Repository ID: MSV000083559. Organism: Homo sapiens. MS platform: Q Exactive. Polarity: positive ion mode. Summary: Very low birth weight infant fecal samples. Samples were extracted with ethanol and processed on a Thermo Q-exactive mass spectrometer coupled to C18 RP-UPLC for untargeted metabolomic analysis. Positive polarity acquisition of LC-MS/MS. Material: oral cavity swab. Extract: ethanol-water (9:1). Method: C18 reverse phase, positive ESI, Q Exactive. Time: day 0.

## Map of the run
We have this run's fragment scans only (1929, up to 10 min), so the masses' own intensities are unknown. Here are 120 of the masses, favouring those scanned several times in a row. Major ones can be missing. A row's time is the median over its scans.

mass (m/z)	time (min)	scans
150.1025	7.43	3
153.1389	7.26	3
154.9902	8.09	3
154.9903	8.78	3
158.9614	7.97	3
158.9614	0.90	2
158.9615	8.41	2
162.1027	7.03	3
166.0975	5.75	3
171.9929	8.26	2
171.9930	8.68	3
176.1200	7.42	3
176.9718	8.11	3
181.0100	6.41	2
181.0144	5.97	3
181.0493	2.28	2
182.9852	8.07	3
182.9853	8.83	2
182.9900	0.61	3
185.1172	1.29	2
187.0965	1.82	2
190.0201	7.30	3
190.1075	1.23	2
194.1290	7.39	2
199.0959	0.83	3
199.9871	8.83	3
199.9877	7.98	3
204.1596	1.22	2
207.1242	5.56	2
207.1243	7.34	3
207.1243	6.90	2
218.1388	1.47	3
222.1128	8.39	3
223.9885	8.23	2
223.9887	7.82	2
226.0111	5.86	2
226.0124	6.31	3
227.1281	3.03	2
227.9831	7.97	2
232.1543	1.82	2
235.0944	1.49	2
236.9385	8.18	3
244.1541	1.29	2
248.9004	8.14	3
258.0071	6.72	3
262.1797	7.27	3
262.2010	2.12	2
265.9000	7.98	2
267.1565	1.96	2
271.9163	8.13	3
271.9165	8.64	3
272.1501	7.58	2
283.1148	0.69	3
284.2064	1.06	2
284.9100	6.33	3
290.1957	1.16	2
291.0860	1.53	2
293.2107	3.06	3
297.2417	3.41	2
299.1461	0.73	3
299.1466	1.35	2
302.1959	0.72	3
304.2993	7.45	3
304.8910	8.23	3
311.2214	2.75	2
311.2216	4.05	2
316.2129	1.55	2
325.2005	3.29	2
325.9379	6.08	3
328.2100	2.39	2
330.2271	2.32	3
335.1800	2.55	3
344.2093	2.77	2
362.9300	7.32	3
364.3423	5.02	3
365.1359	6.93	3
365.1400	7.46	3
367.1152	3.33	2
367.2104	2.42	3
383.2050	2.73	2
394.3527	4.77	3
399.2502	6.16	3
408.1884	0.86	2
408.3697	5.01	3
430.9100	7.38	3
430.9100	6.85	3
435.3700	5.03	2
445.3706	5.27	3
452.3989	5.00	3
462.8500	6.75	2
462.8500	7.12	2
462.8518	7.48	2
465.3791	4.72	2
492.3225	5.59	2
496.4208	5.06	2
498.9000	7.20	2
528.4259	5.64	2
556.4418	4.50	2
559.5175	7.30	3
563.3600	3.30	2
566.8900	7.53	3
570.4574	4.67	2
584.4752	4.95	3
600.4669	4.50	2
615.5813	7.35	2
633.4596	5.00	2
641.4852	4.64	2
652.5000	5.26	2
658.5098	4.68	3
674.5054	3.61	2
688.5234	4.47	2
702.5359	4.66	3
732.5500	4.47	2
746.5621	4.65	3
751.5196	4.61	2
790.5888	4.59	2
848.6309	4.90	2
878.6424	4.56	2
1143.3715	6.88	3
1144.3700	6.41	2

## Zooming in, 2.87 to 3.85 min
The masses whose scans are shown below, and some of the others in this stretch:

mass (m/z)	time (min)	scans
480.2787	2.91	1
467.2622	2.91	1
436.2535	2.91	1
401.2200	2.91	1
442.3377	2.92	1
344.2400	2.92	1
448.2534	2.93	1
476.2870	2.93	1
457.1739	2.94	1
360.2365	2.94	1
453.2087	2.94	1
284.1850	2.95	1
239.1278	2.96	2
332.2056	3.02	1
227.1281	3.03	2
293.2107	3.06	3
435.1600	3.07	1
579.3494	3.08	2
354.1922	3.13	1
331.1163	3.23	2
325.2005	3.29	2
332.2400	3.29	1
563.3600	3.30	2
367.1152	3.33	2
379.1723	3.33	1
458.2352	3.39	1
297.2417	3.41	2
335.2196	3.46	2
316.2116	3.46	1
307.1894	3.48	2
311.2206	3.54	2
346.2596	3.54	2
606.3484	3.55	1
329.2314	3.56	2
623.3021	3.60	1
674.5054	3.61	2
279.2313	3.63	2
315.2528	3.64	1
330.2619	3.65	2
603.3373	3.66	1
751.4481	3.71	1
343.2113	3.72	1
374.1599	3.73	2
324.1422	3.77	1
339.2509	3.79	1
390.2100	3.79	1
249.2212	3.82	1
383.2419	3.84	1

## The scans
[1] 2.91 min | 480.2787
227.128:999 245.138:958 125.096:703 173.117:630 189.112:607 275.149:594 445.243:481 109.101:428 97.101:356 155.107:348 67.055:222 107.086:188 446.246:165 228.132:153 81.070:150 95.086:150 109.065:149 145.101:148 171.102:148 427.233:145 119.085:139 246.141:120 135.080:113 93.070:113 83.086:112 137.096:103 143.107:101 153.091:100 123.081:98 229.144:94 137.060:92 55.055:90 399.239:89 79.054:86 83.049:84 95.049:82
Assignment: Ion formula probably C22H42NO10+.
Peak assignments:
- 55.055 C4H7+
- 67.055 C5H7+
- 79.054 C6H7+
- 81.070 C6H9+
- 83.049 C5H7O+
- 83.086 C6H11+
- 93.070 C7H9+
- 95.049 C6H7O+
- 95.086 C7H11+
- 97.101 C7H13+
- 107.086 C8H11+
- 109.065 C7H9O+
- 109.101 C8H13+
- 119.085 C9H11+
- 123.081 C8H11O+
- 125.096 C8H13O+
- 135.080 C9H11O+
- 137.060 C8H9O2+
- 137.096 C9H13O+
- 143.107 C8H15O2+
- 145.101 C11H13+
- 153.091 C9H13O2+
- 155.107 C9H15O2+
- 171.102 C9H15O3+
- 173.117 C9H17O3+
- 189.112 C9H17O4+
- 227.128 C12H19O4+
- 229.144 C12H21O4+
- 245.138 C12H21O5+
- 275.149 C13H23O6+
- 399.239 C21H35O7+
- 427.233 C22H35O8+ loss of 2 H2O + NH3
- 445.243 C22H37O9+ loss of H2O + NH3

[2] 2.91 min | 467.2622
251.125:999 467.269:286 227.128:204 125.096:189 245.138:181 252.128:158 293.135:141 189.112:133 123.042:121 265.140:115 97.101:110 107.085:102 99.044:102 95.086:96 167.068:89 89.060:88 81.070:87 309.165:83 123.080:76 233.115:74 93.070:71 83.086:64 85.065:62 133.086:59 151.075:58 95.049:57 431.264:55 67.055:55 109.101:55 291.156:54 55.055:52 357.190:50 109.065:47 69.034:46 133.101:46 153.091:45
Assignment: Ion formula probably C23H40NaO8+. The call may need more than this one scan. Estimated probability 0.66.
Peak assignments:
- 55.055 C4H7+
- 67.055 C5H7+
- 69.034 C4H5O+
- 81.070 C6H9+
- 83.086 C6H11+
- 85.065 C5H9O+
- 89.060 C4H9O2+
- 93.070 C7H9+
- 95.049 C6H7O+
- 95.086 C7H11+
- 97.101 C7H13+
- 99.044 C5H7O2+
- 107.085 C8H11+
- 109.065 C7H9O+
- 109.101 C8H13+
- 123.042 C5H8NaO2+
- 123.080 C8H11O+
- 125.096 C8H13O+
- 133.086 C6H13O3+
- 133.101 C10H13+
- 151.075 C9H11O2+
- 153.091 C9H13O2+
- 167.068 C7H12NaO3+
- 189.112 C9H17O4+
- 227.128 C12H19O4+
- 233.115 C12H18NaO3+
- 245.138 C12H21O5+
- 251.125 C12H20NaO4+
- 265.140 C13H22NaO4+
- 291.156 C15H24NaO4+ loss of C8H16O4
- 293.135 C14H22NaO5+ loss of C9H18O3

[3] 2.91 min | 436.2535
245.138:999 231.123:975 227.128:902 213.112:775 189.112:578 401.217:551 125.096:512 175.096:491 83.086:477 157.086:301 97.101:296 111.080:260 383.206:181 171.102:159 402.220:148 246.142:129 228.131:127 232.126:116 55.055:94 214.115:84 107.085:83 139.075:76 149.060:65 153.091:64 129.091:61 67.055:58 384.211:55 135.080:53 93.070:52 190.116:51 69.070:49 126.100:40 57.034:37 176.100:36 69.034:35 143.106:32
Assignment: Ion formula probably C20H38NO9+.
Peak assignments:
- 55.055 C4H7+
- 67.055 C5H7+
- 69.070 C5H9+
- 83.086 C6H11+
- 93.070 C7H9+
- 97.101 C7H13+
- 107.085 C8H11+
- 111.080 C7H11O+
- 125.096 C8H13O+
- 129.091 C7H13O2+
- 135.080 C9H11O+
- 139.075 C8H11O2+
- 149.060 C9H9O2+
- 153.091 C9H13O2+
- 157.086 C8H13O3+
- 171.102 C9H15O3+
- 175.096 C8H15O4+
- 189.112 C9H17O4+
- 213.112 C11H17O4+
- 227.128 C12H19O4+
- 231.123 C11H19O5+
- 245.138 C12H21O5+ loss of C8H17NO4
- 383.206 C20H31O7+ loss of 2 H2O + NH3
- 401.217 C20H33O8+ loss of H2O + NH3

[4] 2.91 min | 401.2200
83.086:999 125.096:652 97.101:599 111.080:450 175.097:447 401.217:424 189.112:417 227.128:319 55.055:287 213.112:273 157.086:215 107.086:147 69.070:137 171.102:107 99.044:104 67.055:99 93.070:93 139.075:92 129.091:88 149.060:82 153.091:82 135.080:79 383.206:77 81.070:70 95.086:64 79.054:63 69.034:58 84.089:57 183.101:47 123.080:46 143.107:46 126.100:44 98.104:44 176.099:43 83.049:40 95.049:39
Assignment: Fragments with one fitting formula: 107.086 C8H11+, 97.101 C7H13+, 95.086 C7H11+, 93.070 C7H9+, 83.086 C6H11+, 81.070 C6H9+, 79.054 C6H7+, 69.070 C5H9+, 69.034 C4H5O+, 67.055 C5H7+, 55.055 C4H7+.

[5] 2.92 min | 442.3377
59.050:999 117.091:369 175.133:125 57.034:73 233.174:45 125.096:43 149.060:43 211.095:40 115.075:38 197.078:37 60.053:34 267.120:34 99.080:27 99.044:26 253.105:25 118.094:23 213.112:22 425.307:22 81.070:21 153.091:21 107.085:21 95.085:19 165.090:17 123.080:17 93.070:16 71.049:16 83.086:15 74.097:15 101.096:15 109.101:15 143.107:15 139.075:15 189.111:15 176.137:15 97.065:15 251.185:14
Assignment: [M+NH4]+ of C21H44O8; best candidate, uncertain: PPG (7), CC(O)COC(C)COC(C)COC(C)COC(C)COC(C)COC(C)CO. Estimated probability 0.70. Class: Organooxygen compounds.
Peak assignments:
- 57.034 C3H5O+
- 59.050 C3H7O+
- 117.091 C6H13O2+
- 125.096 C8H13O+
- 149.060 C9H9O2+
- 175.133 C9H19O3+
- 233.174 C12H25O4+
Structure candidates for C21H44O8 [M+NH4]+, most likely first:
- PPG (7), CC(O)COC(C)COC(C)COC(C)COC(C)COC(C)COC(C)CO, p=0.70
- CC(O)COCC(C)OCC(C)OCC(C)OCC(C)OCC(C)OCC(C)O, p=0.05
- other, p=0.25

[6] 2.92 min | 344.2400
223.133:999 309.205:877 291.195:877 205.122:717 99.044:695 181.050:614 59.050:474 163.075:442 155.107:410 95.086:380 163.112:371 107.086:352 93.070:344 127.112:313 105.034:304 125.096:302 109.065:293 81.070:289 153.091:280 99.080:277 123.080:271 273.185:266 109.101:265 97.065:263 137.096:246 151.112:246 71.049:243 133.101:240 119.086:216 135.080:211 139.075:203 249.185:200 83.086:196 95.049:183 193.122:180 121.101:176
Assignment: Fragments with one fitting formula: 133.101 C10H13+, 121.101 C9H13+, 119.086 C9H11+, 109.101 C8H13+, 107.086 C8H11+, 95.086 C7H11+, 93.070 C7H9+, 83.086 C6H11+, 81.070 C6H9+, 71.049 C4H7O+, 59.050 C3H7O+.

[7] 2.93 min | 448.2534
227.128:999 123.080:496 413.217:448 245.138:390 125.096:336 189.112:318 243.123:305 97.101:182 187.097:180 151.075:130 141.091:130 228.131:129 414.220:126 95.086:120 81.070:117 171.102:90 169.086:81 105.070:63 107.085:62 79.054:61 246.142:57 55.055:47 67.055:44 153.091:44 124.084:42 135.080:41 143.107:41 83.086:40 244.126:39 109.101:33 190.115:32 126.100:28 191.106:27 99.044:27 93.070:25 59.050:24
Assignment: Ion formula probably C21H38NO9+.
Peak assignments:
- 55.055 C4H7+
- 67.055 C5H7+
- 79.054 C6H7+
- 81.070 C6H9+
- 83.086 C6H11+
- 95.086 C7H11+
- 97.101 C7H13+
- 105.070 C8H9+
- 107.085 C8H11+
- 123.080 C8H11O+
- 125.096 C8H13O+
- 135.080 C9H11O+
- 141.091 C8H13O2+
- 143.107 C8H15O2+
- 151.075 C9H11O2+
- 153.091 C9H13O2+
- 169.086 C9H13O3+
- 171.102 C9H15O3+
- 187.097 C9H15O4+
- 189.112 C9H17O4+
- 227.128 C12H19O4+
- 243.123 C12H19O5+
- 245.138 C12H21O5+
- 413.217 C21H33O8+ loss of H2O + NH3

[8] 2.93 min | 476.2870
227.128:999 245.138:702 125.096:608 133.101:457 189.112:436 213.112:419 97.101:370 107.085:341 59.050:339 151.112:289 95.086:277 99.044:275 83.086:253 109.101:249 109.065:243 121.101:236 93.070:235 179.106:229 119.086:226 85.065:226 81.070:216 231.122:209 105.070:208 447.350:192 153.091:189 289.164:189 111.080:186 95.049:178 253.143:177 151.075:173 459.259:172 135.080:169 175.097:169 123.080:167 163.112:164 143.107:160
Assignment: Ion formula probably C23H42NO9+. A better scan would help confirm this. Estimated probability 0.74.
Peak assignments:
- 59.050 C3H7O+
- 81.070 C6H9+
- 83.086 C6H11+
- 85.065 C5H9O+
- 93.070 C7H9+
- 95.049 C6H7O+
- 95.086 C7H11+
- 97.101 C7H13+
- 99.044 C5H7O2+
- 105.070 C8H9+
- 107.085 C8H11+
- 109.065 C7H9O+
- 109.101 C8H13+
- 111.080 C7H11O+
- 119.086 C9H11+
- 121.101 C9H13+
- 123.080 C8H11O+
- 125.096 C8H13O+
- 133.101 C10H13+
- 135.080 C9H11O+
- 143.107 C8H15O2+
- 151.075 C9H11O2+
- 151.112 C10H15O+
- 153.091 C9H13O2+
- 163.112 C11H15O+
- 175.097 C8H15O4+
- 179.106 C11H15O2+
- 189.112 C9H17O4+
- 213.112 C11H17O4+
- 227.128 C12H19O4+
- 231.122 C11H19O5+
- 245.138 C12H21O5+
- 253.143 C14H21O4+
- 289.164 C14H25O6+ loss of C9H17NO3
- 459.259 C23H39O9+ loss of NH3

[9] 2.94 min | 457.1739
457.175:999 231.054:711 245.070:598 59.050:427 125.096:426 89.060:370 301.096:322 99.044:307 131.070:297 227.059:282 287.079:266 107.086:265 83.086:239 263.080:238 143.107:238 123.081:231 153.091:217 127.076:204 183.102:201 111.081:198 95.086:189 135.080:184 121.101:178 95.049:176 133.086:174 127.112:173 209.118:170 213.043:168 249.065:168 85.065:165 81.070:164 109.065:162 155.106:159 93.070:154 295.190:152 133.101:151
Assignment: Fragments with one fitting formula: 133.101 C10H13+, 127.076 C7H11O2+, 125.096 C8H13O+, 121.101 C9H13+, 107.086 C8H11+, 99.044 C5H7O2+, 95.086 C7H11+, 93.070 C7H9+, 89.060 C4H9O2+, 85.065 C5H9O+, 83.086 C6H11+, 81.070 C6H9+, 59.050 C3H7O+.

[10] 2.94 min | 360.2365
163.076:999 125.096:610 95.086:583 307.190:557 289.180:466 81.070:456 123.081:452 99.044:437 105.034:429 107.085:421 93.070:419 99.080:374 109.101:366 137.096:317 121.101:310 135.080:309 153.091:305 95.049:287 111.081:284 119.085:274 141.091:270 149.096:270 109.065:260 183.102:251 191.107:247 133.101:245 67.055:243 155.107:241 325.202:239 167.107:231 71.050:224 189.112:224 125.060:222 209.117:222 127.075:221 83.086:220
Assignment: Tentatively the lipid FA 18:3;O4 (C18H30O6, [M+NH4]+). Estimated probability 0.55.
Peak assignments:
- 67.055 C5H7+
- 71.050 C4H7O+
- 81.070 C6H9+
- 83.086 C6H11+
- 93.070 C7H9+
- 95.049 C6H7O+
- 95.086 C7H11+
- 99.044 C5H7O2+
- 99.080 C6H11O+
- 105.034 C7H5O+
- 107.085 C8H11+
- 109.065 C7H9O+
- 109.101 C8H13+
- 111.081 C7H11O+
- 119.085 C9H11+
- 121.101 C9H13+
- 123.081 C8H11O+
- 125.060 C7H9O2+
- 125.096 C8H13O+
- 127.075 C7H11O2+
- 133.101 C10H13+
- 135.080 C9H11O+
- 137.096 C9H13O+
- 141.091 C8H13O2+
- 149.096 C10H13O+
- 153.091 C9H13O2+
- 155.107 C9H15O2+
- 163.076 C10H11O2+
- 167.107 C10H15O2+ loss of C8H19NO4
- 183.102 C10H15O3+ loss of C8H19NO3
- 189.112 C9H17O4+ loss of C9H17NO2
- 191.107 C12H15O2+
- 289.180 C18H25O3+
- 307.190 C18H27O4+ loss of 2 H2O + NH3
- 325.202 C18H29O5+ loss of H2O + NH3

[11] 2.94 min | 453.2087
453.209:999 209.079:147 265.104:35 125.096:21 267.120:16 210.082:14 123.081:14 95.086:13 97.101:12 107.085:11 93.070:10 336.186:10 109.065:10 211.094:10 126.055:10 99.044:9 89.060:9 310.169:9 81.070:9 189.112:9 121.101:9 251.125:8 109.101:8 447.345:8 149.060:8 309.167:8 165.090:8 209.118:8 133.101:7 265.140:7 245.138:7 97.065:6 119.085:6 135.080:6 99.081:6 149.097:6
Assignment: Ion C21H34NaO9+, likely [M+Na]+ of C21H34O9; structure open. Estimated probability 0.86.
Peak assignments:
- 81.070 C6H9+
- 89.060 C4H9O2+
- 93.070 C7H9+
- 95.086 C7H11+
- 97.065 C6H9O+
- 97.101 C7H13+
- 99.044 C5H7O2+
- 99.081 C6H11O+
- 107.085 C8H11+
- 109.065 C7H9O+
- 109.101 C8H13+
- 119.085 C9H11+
- 121.101 C9H13+
- 123.081 C8H11O+
- 125.096 C8H13O+
- 133.101 C10H13+
- 135.080 C9H11O+
- 149.060 C9H9O2+
- 189.112 C9H17O4+
- 209.079 C9H14NaO4+
- 209.118 C12H17O3+
- 211.094 C9H16NaO4+
- 245.138 C12H21O5+
- 251.125 C12H20NaO4+
- 265.104 C12H18NaO5+ loss of C9H16O4
- 265.140 C13H22NaO4+ loss of C8H12O5
- 267.120 C12H20NaO5+ loss of C9H14O4
- 309.167 C15H26NaO5+ loss of C6H8O4
- 453.209 precursor

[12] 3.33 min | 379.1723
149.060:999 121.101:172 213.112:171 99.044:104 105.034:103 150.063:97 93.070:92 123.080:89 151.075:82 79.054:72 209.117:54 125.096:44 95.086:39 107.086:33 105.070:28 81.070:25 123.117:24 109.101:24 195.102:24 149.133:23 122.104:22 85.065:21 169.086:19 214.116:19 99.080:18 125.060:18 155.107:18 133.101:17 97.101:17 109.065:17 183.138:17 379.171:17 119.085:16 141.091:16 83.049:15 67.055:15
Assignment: Fragments with one fitting formula: 121.101 C9H13+, 93.070 C7H9+, 79.054 C6H7+. Candidate ion formulas, none certain: C18H28NaO7+ 0.13; C15H27N2O9+ 0.09.

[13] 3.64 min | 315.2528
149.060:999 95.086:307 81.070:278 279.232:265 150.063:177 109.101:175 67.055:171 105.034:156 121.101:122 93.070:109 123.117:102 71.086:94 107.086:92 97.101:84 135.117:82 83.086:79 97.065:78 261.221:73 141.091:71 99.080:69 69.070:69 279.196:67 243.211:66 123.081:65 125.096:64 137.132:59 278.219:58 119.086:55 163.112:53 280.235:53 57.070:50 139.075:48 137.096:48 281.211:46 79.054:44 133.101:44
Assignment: Tentative: FA 18:1;O2 (C18H34O4, [M+H]+). Only the carbons, unsaturation and extra oxygens of the chain are known. Compound class: fatty acid.
Peak assignments:
- 57.070 C4H9+
- 67.055 C5H7+
- 69.070 C5H9+
- 71.086 C5H11+
- 79.054 C6H7+
- 81.070 C6H9+
- 83.086 C6H11+
- 93.070 C7H9+
- 95.086 C7H11+
- 97.101 C7H13+
- 99.080 C6H11O+
- 105.034 C7H5O+
- 107.086 C8H11+
- 109.101 C8H13+
- 119.086 C9H11+
- 121.101 C9H13+
- 123.117 C9H15+ loss of C9H20O4
- 133.101 C10H13+
- 135.117 C10H15+
- 137.132 C10H17+ loss of C8H18O4
- 163.112 C11H15O+
- 243.211 C18H27+
- 261.221 C18H29O+ loss of 3 H2O
- 279.232 C18H31O2+ loss of 2 H2O

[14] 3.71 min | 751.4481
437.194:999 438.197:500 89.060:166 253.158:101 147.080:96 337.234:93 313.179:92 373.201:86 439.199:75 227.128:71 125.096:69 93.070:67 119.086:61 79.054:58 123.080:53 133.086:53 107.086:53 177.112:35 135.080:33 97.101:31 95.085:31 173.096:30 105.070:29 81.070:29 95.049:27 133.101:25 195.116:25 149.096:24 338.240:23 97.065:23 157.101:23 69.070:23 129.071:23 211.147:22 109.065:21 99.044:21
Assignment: Fragments with one fitting formula: 119.086 C9H11+, 107.086 C8H11+, 93.070 C7H9+, 89.060 C4H9O2+, 79.054 C6H7+.

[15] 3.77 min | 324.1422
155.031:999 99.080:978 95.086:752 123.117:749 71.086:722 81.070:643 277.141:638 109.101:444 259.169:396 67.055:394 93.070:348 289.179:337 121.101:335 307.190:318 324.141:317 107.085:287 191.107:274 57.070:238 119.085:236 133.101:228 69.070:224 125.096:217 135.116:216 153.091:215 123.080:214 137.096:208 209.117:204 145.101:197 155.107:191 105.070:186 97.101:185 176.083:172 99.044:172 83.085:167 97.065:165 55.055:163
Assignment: Ion C14H23NNaO6+, likely [M+Na]+ of C14H23NO6; structure open. Estimated probability 0.90.
Peak assignments:
- 55.055 C4H7+
- 57.070 C4H9+
- 67.055 C5H7+
- 69.070 C5H9+
- 71.086 C5H11+
- 81.070 C6H9+
- 83.085 C6H11+
- 93.070 C7H9+
- 95.086 C7H11+
- 97.065 C6H9O+
- 97.101 C7H13+
- 99.044 C5H7O2+
- 99.080 C6H11O+
- 105.070 C8H9+
- 107.085 C8H11+
- 109.101 C8H13+
- 119.085 C9H11+
- 121.101 C9H13+
- 123.080 C8H11O+
- 123.117 C9H15+
- 125.096 C8H13O+ loss of C6H10NNaO5
- 133.101 C10H13+ loss of C4H10NNaO6
- 135.116 C10H15+ loss of C4H8NNaO6
- 137.096 C9H13O+ loss of C5H10NNaO5
- 145.101 C11H13+
- 153.091 C9H13O2+ loss of C5H10NNaO4
- 155.031 C5H8NaO4+ loss of C9H15NO2
- 155.107 C9H15O2+ loss of C5H8NNaO4
- 176.083 C11H12O2+•
- 191.107 C12H15O2+
- 209.117 C12H17O3+ loss of C2H6NNaO3
- 324.141 precursor

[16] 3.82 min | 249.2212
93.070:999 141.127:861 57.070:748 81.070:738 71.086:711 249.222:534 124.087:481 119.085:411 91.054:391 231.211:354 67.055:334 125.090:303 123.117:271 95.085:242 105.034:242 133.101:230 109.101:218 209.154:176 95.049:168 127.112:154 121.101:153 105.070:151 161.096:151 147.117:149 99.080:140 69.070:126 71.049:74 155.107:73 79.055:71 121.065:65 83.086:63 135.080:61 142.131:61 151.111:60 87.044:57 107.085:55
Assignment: The ion is C17H29O+. Estimated probability 0.99.
Peak assignments:
- 57.070 C4H9+ loss of C13H20O
- 67.055 C5H7+ loss of C12H22O
- 69.070 C5H9+ loss of C12H20O
- 71.049 C4H7O+ loss of C13H22
- 71.086 C5H11+ loss of C12H18O
- 79.055 C6H7+ loss of C11H22O
- 81.070 C6H9+ loss of C11H20O
- 83.086 C6H11+ loss of C11H18O
- 91.054 C7H7+ loss of C10H22O
- 93.070 C7H9+ loss of C10H20O
- 95.049 C6H7O+ loss of C11H22
- 95.085 C7H11+ loss of C10H18O
- 99.080 C6H11O+ loss of C11H18
- 105.070 C8H9+ loss of C9H20O
- 107.085 C8H11+ loss of C9H18O
- 109.101 C8H13+ loss of C9H16O
- 119.085 C9H11+ loss of C8H18O
- 121.065 C8H9O+ loss of C9H20
- 121.101 C9H13+ loss of C8H16O
- 123.117 C9H15+ loss of C8H14O
- 127.112 C8H15O+ loss of C9H14
- 133.101 C10H13+ loss of C7H16O
- 135.080 C9H11O+ loss of C8H18
- 141.127 C9H17O+ loss of C8H12
- 147.117 C11H15+ loss of C6H14O
- 151.111 C10H15O+ loss of C7H14
- 231.211 C17H27+ loss of H2O
- 249.222 precursor

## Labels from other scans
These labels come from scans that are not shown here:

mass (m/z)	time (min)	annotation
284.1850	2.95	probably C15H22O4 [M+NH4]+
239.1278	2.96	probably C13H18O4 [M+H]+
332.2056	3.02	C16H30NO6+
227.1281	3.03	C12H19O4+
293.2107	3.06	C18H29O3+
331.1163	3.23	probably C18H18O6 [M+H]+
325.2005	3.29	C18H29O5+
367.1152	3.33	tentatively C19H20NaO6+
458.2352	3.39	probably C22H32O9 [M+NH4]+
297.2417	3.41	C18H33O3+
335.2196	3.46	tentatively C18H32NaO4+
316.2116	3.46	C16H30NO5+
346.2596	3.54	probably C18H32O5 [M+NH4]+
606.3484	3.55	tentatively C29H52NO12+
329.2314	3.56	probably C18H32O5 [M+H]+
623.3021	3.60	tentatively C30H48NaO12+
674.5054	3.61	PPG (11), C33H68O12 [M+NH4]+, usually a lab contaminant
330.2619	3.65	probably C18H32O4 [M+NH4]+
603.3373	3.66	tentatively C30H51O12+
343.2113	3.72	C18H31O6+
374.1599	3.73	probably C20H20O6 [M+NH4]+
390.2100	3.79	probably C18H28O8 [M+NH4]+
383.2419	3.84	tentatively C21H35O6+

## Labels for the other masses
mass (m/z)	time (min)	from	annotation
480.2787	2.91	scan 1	tentatively C22H42NO10+
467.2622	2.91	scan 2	tentatively C23H40NaO8+
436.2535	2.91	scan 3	tentatively C20H38NO9+
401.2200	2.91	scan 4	not assigned
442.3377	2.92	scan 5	tentatively PPG (7), C21H44O8 [M+NH4]+, usually a lab contaminant
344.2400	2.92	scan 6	not assigned
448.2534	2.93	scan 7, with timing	probably [M+NH4]+ of the molecule that gives 453.2087 (C21H34O9)
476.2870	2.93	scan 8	tentatively C23H42NO9+
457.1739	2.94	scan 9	not assigned
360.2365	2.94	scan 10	tentatively FA 18:3;O4, C18H30O6 [M+NH4]+
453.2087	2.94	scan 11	probably C21H34O9 [M+Na]+
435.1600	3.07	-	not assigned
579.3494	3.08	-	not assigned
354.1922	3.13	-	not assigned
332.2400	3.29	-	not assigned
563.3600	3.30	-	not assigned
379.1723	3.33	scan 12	not assigned
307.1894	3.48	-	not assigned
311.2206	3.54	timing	probably [M+H-H2O]+ of the molecule that gives 329.2314 (C18H32O5)
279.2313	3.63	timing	probably [M+H-2H2O]+ of the molecule that gives 315.2528 (tentatively FA 18:1;O2 or an isomer)
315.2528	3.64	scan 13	tentatively FA 18:1;O2 or an isomer, C18H34O4 [M+H]+
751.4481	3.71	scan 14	not assigned
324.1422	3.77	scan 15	probably C14H23NO6 [M+Na]+
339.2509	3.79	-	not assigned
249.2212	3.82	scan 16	C17H29O+

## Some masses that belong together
- At 2.94 min, 2 masses probably come from one molecule, C21H34O9: 453.2087 [M+Na]+ and 448.2534 [M+NH4]+.
- At 3.56 min, 2 masses probably come from one molecule, C18H32O5: 329.2314 [M+H]+ and 311.2206 [M+H-H2O]+.
- At 3.64 min, 2 masses probably come from one molecule, tentatively FA 18:1;O2 or an isomer (C18H34O4): 315.2528 [M+H]+ and 279.2313 [M+H-2H2O]+.